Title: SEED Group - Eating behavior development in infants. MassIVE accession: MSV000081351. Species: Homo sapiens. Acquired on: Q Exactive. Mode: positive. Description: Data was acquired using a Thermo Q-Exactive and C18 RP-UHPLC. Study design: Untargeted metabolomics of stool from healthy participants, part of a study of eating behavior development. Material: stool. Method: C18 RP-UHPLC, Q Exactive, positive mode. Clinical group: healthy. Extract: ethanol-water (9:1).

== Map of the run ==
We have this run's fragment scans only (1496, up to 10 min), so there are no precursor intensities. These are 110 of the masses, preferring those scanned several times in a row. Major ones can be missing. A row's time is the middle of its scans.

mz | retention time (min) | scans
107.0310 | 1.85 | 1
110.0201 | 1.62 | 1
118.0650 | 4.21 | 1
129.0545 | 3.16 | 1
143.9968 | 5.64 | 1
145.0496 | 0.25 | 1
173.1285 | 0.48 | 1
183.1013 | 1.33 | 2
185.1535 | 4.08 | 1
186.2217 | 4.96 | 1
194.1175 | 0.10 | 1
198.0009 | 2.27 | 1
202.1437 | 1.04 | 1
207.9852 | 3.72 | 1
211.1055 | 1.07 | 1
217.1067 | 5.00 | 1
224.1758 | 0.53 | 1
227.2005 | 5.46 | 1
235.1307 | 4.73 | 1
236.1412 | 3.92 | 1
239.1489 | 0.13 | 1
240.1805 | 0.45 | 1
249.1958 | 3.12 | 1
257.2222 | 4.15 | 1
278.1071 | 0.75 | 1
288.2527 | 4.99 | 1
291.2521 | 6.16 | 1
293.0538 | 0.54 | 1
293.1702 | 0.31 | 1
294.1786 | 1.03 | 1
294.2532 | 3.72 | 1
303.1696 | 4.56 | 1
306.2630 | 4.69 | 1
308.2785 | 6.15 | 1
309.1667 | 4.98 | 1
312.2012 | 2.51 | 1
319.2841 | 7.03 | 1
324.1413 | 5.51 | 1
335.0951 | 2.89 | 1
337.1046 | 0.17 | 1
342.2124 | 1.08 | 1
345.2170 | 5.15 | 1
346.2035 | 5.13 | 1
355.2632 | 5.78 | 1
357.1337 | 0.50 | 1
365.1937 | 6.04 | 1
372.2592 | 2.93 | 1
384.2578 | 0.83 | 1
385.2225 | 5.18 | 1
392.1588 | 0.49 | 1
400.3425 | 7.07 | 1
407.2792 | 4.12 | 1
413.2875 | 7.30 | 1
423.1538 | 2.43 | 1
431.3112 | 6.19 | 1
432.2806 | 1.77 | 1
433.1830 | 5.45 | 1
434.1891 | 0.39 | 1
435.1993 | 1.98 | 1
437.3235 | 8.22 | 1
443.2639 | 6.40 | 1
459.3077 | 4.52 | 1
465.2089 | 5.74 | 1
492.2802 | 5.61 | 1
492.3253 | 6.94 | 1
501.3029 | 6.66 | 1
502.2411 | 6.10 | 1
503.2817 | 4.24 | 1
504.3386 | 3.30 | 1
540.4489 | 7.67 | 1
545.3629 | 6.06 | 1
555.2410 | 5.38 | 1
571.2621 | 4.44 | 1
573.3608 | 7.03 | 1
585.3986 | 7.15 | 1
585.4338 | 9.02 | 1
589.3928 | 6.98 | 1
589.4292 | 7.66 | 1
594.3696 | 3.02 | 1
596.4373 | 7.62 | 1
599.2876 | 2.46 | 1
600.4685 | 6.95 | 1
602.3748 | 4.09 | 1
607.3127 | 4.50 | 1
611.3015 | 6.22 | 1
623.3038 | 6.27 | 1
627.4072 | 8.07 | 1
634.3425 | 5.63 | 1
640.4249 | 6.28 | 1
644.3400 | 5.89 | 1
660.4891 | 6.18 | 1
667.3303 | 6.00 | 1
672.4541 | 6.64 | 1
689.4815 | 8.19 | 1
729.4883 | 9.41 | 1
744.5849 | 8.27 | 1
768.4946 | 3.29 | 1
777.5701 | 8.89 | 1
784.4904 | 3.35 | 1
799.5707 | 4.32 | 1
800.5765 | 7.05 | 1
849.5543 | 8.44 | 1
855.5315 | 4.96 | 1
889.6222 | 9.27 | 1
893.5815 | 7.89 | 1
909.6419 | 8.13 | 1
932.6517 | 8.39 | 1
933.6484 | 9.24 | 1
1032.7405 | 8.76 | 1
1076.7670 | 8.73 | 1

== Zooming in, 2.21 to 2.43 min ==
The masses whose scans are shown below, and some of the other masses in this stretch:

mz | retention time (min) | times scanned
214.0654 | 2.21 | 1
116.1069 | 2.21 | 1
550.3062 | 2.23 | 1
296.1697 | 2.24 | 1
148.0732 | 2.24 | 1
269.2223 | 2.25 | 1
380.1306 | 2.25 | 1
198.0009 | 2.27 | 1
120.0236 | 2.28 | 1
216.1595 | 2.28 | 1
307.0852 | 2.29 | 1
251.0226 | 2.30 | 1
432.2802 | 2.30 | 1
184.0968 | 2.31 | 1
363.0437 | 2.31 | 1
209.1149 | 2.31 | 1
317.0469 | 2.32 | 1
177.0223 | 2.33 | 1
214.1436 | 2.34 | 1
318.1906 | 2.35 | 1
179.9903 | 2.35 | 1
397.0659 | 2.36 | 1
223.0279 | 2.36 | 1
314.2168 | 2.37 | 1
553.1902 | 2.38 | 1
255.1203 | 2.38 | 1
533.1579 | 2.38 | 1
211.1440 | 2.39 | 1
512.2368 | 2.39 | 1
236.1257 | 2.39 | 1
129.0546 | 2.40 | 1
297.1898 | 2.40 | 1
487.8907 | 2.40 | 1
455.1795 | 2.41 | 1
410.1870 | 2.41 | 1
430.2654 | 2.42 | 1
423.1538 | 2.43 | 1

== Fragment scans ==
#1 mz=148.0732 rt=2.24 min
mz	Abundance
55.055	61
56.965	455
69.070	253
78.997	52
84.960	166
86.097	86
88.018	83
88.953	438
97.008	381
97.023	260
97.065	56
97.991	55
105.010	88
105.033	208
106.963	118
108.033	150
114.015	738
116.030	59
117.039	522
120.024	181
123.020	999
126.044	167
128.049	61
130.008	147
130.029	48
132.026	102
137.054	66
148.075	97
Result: The ion is C7H11NNaO+. This ion alone may not settle the call. Some main peaks are unassigned, so the spectrum may be mixed.

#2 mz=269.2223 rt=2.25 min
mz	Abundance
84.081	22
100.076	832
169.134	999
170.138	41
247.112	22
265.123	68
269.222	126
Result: Best ion formula, uncertain: C15H29N2O2+.
Fragment ions:
  269.222 C15H29N2O2+ precursor
  169.134 C9H17N2O+
  100.076 C5H10NO+

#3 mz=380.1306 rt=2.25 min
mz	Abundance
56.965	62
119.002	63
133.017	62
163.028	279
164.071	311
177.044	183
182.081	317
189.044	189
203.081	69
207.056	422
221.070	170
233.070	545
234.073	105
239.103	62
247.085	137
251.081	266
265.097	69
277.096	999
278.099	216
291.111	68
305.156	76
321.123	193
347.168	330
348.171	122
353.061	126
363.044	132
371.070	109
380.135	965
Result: Reads as metal adduct ion.

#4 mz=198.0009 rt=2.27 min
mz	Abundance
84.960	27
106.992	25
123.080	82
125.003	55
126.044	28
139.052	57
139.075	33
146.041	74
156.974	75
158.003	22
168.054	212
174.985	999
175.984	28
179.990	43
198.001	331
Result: Reads as metal adduct ion.

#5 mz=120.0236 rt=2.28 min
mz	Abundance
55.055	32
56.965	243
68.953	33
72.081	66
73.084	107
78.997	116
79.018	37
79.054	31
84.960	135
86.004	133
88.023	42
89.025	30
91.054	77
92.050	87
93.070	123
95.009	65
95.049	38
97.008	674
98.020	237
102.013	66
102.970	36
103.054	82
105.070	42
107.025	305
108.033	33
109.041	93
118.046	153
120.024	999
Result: Formula: undetermined. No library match.

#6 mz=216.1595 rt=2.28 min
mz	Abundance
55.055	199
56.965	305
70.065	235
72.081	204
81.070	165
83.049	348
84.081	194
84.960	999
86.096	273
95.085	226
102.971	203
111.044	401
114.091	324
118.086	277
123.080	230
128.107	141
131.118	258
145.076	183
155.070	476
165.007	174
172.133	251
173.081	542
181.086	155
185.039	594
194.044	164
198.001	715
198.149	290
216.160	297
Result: Likely formula C11H21NO3 ([M+H]+, ion C11H22NO3+).

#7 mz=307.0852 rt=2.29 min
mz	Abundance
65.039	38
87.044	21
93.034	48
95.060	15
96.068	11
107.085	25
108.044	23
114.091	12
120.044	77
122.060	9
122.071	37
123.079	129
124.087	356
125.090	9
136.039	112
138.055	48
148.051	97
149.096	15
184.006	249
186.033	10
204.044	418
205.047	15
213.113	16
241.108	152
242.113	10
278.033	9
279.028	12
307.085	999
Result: Likely Cc1cc(C)nc(NS(=O)(=O)c2ccc(NC=O)cc2)n1 (C13H14N4O3S, [M+H]+).
Structure candidates for C13H14N4O3S [M+H]+, most likely first:
  Cc1cc(C)nc(NS(=O)(=O)c2ccc(NC=O)cc2)n1: 73%
  not listed: 27%
Fragment ions:
  307.085 C13H15N4O3S+ precursor
  241.108 C13H13N4O+ (loss of H2O2S)
  204.044 C6H10N3O3S+
  184.006 C7H6NO3S+
  148.051 C7H6N3O+
  138.055 C7H8NO2+
  136.039 C7H6NO2+
  124.087 C6H10N3+
  123.079 C6H9N3+•
  122.071 C6H8N3+
  120.044 C7H6NO+
  108.044 C6H6NO+
  107.085 C8H11+
  93.034 C6H5O+
  87.044 C4H7O2+
  65.039 C5H5+

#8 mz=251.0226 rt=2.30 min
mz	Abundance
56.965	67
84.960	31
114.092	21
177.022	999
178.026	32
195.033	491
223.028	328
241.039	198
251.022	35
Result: Probably not a sample metabolite as such: calcium adduct ion, CaC10H11O5+.

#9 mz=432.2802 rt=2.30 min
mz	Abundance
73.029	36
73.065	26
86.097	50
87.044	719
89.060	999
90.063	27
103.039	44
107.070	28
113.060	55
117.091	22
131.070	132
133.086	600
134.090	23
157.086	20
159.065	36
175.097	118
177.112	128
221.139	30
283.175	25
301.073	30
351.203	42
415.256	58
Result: [M+NH4]+ of C18H38O10; best candidate, uncertain: Nonaethylene glycol, OCCOCCOCCOCCOCCOCCOCCOCCOCCO.
Structure candidates for C18H38O10 [M+NH4]+, most likely first:
  Nonaethylene glycol, OCCOCCOCCOCCOCCOCCOCCOCCOCCO: 61%
  CCOC(O)COCCOCCOCCOCCOCCOCCOCCO: 4%
  not listed: 35%
Fragment ions:
  177.112 C8H17O4+
  175.097 C8H15O4+
  131.070 C6H11O3+
  113.060 C6H9O2+
  103.039 C4H7O3+
  89.060 C4H9O2+
  87.044 C4H7O2+

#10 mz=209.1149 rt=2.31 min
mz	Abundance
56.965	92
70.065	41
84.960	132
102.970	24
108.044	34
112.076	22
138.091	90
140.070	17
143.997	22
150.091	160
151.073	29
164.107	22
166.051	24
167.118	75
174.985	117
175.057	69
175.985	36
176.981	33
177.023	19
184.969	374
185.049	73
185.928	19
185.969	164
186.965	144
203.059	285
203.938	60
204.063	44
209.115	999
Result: By mass alone: 167.118 C9H15N2O+, 164.107 C10H14NO+, 150.091 C9H12NO+, 138.091 C8H12NO+, 70.065 C4H8N+. Formula: undetermined. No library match.

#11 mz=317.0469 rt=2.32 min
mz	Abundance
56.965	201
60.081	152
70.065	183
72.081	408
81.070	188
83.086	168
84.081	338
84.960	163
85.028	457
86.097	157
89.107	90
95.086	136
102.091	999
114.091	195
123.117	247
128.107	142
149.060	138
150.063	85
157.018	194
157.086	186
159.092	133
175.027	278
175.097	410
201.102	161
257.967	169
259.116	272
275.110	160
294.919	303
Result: By mass alone: 114.091 C6H12NO+, 102.091 C5H12NO+, 95.086 C7H11+, 89.107 C4H13N2+, 86.097 C5H12N+, 85.028 C4H5O2+, 84.081 C5H10N+, 83.086 C6H11+, 81.070 C6H9+, 72.081 C4H10N+, 70.065 C4H8N+, 60.081 C3H10N+. Possible markers: 86.097 (leucine or isoleucine immonium), 85.028 (the acylcarnitine marker), 84.081 (lysine or pipecolate immonium). Formula: undetermined. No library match.

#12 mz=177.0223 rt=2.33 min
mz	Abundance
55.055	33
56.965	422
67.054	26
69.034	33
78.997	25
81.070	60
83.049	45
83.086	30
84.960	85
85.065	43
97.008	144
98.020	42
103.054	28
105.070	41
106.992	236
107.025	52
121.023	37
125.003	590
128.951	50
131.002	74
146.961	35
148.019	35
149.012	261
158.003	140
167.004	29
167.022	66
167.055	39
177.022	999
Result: Probably not a sample metabolite as such: calcium adduct ion, CaC8H9O2+.

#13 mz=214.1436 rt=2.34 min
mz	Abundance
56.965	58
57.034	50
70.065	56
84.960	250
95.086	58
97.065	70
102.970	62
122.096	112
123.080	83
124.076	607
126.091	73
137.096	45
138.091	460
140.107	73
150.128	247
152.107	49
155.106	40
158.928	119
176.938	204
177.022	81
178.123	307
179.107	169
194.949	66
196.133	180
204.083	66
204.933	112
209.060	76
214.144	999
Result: Likely formula C11H19NO3 ([M+H]+, ion C11H20NO3+).
Fragment ions:
  214.144 C11H20NO3+ precursor
  196.133 C11H18NO2+ (loss of H2O)
  179.107 C11H15O2+ (loss of H2O + NH3)
  178.123 C11H16NO+ (loss of 2 H2O)
  155.106 C9H15O2+ (loss of C2H5NO)
  152.107 C9H14NO+ (loss of C2H6O2)
  150.128 C10H16N+ (loss of CH2O2 + H2O)
  140.107 C8H14NO+ (loss of C3H6O2)
  138.091 C8H12NO+ (loss of C3H8O2)
  137.096 C9H13O+ (loss of C2H7NO2)
  126.091 C7H12NO+ (loss of C4H8O2)
  124.076 C7H10NO+ (loss of C4H10O2)
  123.080 C8H11O+ (loss of C3H9NO2)
  122.096 C8H12N+ (loss of C3H8O3)
  97.065 C6H9O+
  95.086 C7H11+
  70.065 C4H8N+
  57.034 C3H5O+

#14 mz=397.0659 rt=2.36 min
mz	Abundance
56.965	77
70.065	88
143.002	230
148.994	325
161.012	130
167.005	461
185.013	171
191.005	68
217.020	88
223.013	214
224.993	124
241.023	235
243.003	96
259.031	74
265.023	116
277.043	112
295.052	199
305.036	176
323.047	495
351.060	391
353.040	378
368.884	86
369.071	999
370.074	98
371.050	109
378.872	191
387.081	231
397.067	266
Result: Neutral losses: CO to 369.071, CH2O2 to 351.060, C5H8O4 to 265.023. By mass alone: 70.065 C4H8N+. Candidate ion formulas, none certain: C11H17N4O10S+ 0.10. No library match.

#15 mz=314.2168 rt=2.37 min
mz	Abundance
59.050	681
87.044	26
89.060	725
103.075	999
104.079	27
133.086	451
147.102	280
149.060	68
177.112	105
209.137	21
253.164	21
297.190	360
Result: Likely hexaethylene glycol monomethyl ether, COCCOCCOCCOCCOCCOCCO (C13H28O7, [M+NH4]+).
Structure candidates for C13H28O7 [M+NH4]+, most likely first:
  hexaethylene glycol monomethyl ether, COCCOCCOCCOCCOCCOCCO: 78%
  not listed: 22%
Fragment ions:
  297.190 C13H29O7+ (loss of NH3)
  149.060 C9H9O2+
  147.102 C7H15O3+
  103.075 C5H11O2+
  89.060 C4H9O2+
  59.050 C3H7O+

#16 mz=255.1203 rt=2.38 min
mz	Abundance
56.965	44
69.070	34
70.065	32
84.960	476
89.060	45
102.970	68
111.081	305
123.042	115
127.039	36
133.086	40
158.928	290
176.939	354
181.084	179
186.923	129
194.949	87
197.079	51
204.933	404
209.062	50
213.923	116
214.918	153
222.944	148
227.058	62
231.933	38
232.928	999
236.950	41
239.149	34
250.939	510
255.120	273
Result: Reads as inorganic or metal-containing ion.

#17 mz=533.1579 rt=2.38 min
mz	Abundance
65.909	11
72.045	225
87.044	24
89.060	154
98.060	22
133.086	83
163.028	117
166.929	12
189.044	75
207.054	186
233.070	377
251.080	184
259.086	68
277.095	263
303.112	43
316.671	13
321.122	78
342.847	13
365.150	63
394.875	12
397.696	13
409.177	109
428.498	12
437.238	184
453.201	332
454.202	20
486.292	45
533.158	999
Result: Neutral losses: SO3 to 453.201. By mass alone: 98.060 C5H8NO+, 89.060 C4H9O2+, 87.044 C4H7O2+, 72.045 C3H6NO+. Possible markers: 89.060 (polyethylene glycol unit). Formula: undetermined. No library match.

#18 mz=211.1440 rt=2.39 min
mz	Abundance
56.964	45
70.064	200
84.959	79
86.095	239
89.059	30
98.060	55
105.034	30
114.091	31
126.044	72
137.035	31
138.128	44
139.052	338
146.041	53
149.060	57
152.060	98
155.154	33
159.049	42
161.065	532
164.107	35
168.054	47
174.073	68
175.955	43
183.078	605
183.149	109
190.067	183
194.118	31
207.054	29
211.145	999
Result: Best ion formula, uncertain: C11H19N2O2+.

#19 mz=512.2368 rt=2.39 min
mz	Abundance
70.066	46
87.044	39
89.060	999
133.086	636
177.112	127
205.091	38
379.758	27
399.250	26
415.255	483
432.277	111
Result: Likely O=S(=O)(O)OCCOCCOCCOCCOCCOCCOCCOCCOCCO (C18H38O13S, [M+NH4]+). Likely class: Organic sulfuric acids and derivatives.
Structure candidates for C18H38O13S [M+NH4]+, most likely first:
  O=S(=O)(O)OCCOCCOCCOCCOCCOCCOCCOCCOCCO: 71%
  not listed: 29%
Fragment ions:
  415.255 C18H39O10+ (loss of H3NO3S)
  177.112 C8H17O4+
  89.060 C4H9O2+

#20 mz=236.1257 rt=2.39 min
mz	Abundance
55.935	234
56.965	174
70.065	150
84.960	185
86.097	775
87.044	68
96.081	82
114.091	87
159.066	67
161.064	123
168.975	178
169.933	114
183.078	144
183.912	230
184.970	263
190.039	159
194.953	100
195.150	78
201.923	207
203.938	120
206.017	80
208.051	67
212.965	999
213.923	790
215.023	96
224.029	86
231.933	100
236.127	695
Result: Comes out with scan 13, and the two masses fit one molecule, C11H19NO3, as [M+H]+ there and [M+Na]+ here. So this ion is probably C11H19NNaO3+.

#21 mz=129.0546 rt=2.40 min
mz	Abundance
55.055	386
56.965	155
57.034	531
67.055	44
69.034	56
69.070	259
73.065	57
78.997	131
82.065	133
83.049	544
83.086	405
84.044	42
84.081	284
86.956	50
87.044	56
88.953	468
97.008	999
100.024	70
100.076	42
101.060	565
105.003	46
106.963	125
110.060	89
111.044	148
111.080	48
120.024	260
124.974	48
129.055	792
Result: Neutral losses: H2O to 111.044, CO to 101.060, CH2O2 to 83.049, C2H2O3 to 55.055. By mass alone: 111.044 C6H7O2+, 101.060 C5H9O2+, 87.044 C4H7O2+, 83.049 C5H7O+, 73.065 C4H9O+, 69.070 C5H9+, 69.034 C4H5O+, 57.034 C3H5O+, 55.055 C4H7+. Formula: undetermined. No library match.

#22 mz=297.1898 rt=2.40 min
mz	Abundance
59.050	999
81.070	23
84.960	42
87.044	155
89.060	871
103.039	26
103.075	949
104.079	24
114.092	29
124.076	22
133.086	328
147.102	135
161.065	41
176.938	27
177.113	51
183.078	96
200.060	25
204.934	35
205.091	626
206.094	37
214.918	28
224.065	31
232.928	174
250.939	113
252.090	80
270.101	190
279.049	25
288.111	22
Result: Appears at about the same time as scan 15, and the two masses fit one molecule, C13H28O7, as [M+NH4]+ there and [M+H]+ here. Likely hexaethylene glycol monomethyl ether, COCCOCCOCCOCCOCCOCCO (C13H28O7, [M+H]+).
Structure candidates for C13H28O7 [M+H]+, most likely first:
  hexaethylene glycol monomethyl ether, COCCOCCOCCOCCOCCOCCO: 71%
  not listed: 29%
Fragment ions:
  177.113 C8H17O4+
  147.102 C7H15O3+
  103.075 C5H11O2+
  89.060 C4H9O2+
  87.044 C4H7O2+
  59.050 C3H7O+

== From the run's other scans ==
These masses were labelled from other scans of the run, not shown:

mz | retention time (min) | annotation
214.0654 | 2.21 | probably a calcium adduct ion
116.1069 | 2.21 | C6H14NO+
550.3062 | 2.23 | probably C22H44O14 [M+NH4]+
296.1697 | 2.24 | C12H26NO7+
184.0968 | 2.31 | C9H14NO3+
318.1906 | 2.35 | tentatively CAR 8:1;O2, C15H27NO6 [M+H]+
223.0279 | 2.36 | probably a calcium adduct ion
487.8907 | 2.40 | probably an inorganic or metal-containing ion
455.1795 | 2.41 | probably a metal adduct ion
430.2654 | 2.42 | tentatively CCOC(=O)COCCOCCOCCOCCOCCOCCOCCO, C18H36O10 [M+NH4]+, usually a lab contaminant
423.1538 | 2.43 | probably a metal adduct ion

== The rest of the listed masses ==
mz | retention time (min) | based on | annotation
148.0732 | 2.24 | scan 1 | probably C7H11NNaO+ (the spectrum may be mixed)
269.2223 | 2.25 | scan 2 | tentatively C15H29N2O2+
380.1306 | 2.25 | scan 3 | probably a metal adduct ion
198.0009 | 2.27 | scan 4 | probably a metal adduct ion
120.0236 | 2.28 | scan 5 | unknown
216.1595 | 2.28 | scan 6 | probably C11H21NO3 [M+H]+
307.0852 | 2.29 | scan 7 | likely Cc1cc(C)nc(NS(=O)(=O)c2ccc(NC=O)cc2)n1, C13H14N4O3S [M+H]+
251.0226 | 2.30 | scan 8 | probably a calcium adduct ion
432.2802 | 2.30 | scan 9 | tentatively Nonaethylene glycol, C18H38O10 [M+NH4]+, usually a lab contaminant
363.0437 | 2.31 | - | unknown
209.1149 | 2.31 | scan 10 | unknown
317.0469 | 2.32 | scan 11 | unknown
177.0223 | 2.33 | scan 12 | probably a calcium adduct ion
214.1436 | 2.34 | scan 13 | probably C11H19NO3 [M+H]+
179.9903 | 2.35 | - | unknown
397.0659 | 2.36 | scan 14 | unknown
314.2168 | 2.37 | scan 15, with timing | probably [M+NH4]+ of the molecule that gives 297.1898 (likely hexaethylene glycol monomethyl ether), usually a lab contaminant
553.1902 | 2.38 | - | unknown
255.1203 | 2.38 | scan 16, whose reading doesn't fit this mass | unknown
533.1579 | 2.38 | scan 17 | unknown
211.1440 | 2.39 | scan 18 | tentatively C11H19N2O2+
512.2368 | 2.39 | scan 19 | likely O=S(=O)(O)OCCOCCOCCOCCOCCOCCOCCOCCOCCO, C18H38O13S [M+NH4]+, usually a lab contaminant
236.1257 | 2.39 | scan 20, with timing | probably [M+Na]+ of the molecule that gives 214.1436 (C11H19NO3)
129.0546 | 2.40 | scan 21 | unknown
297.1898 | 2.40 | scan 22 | likely hexaethylene glycol monomethyl ether, C13H28O7 [M+H]+, usually a lab contaminant
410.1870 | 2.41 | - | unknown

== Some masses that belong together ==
- At 2.34 min, 2 masses probably come from one molecule, C11H19NO3: 214.1436 [M+H]+ and 236.1257 [M+Na]+.
- At 2.40 min, 2 masses probably come from one molecule, likely hexaethylene glycol monomethyl ether (C13H28O7), usually a lab contaminant: 297.1898 [M+H]+ and 314.2168 [M+NH4]+.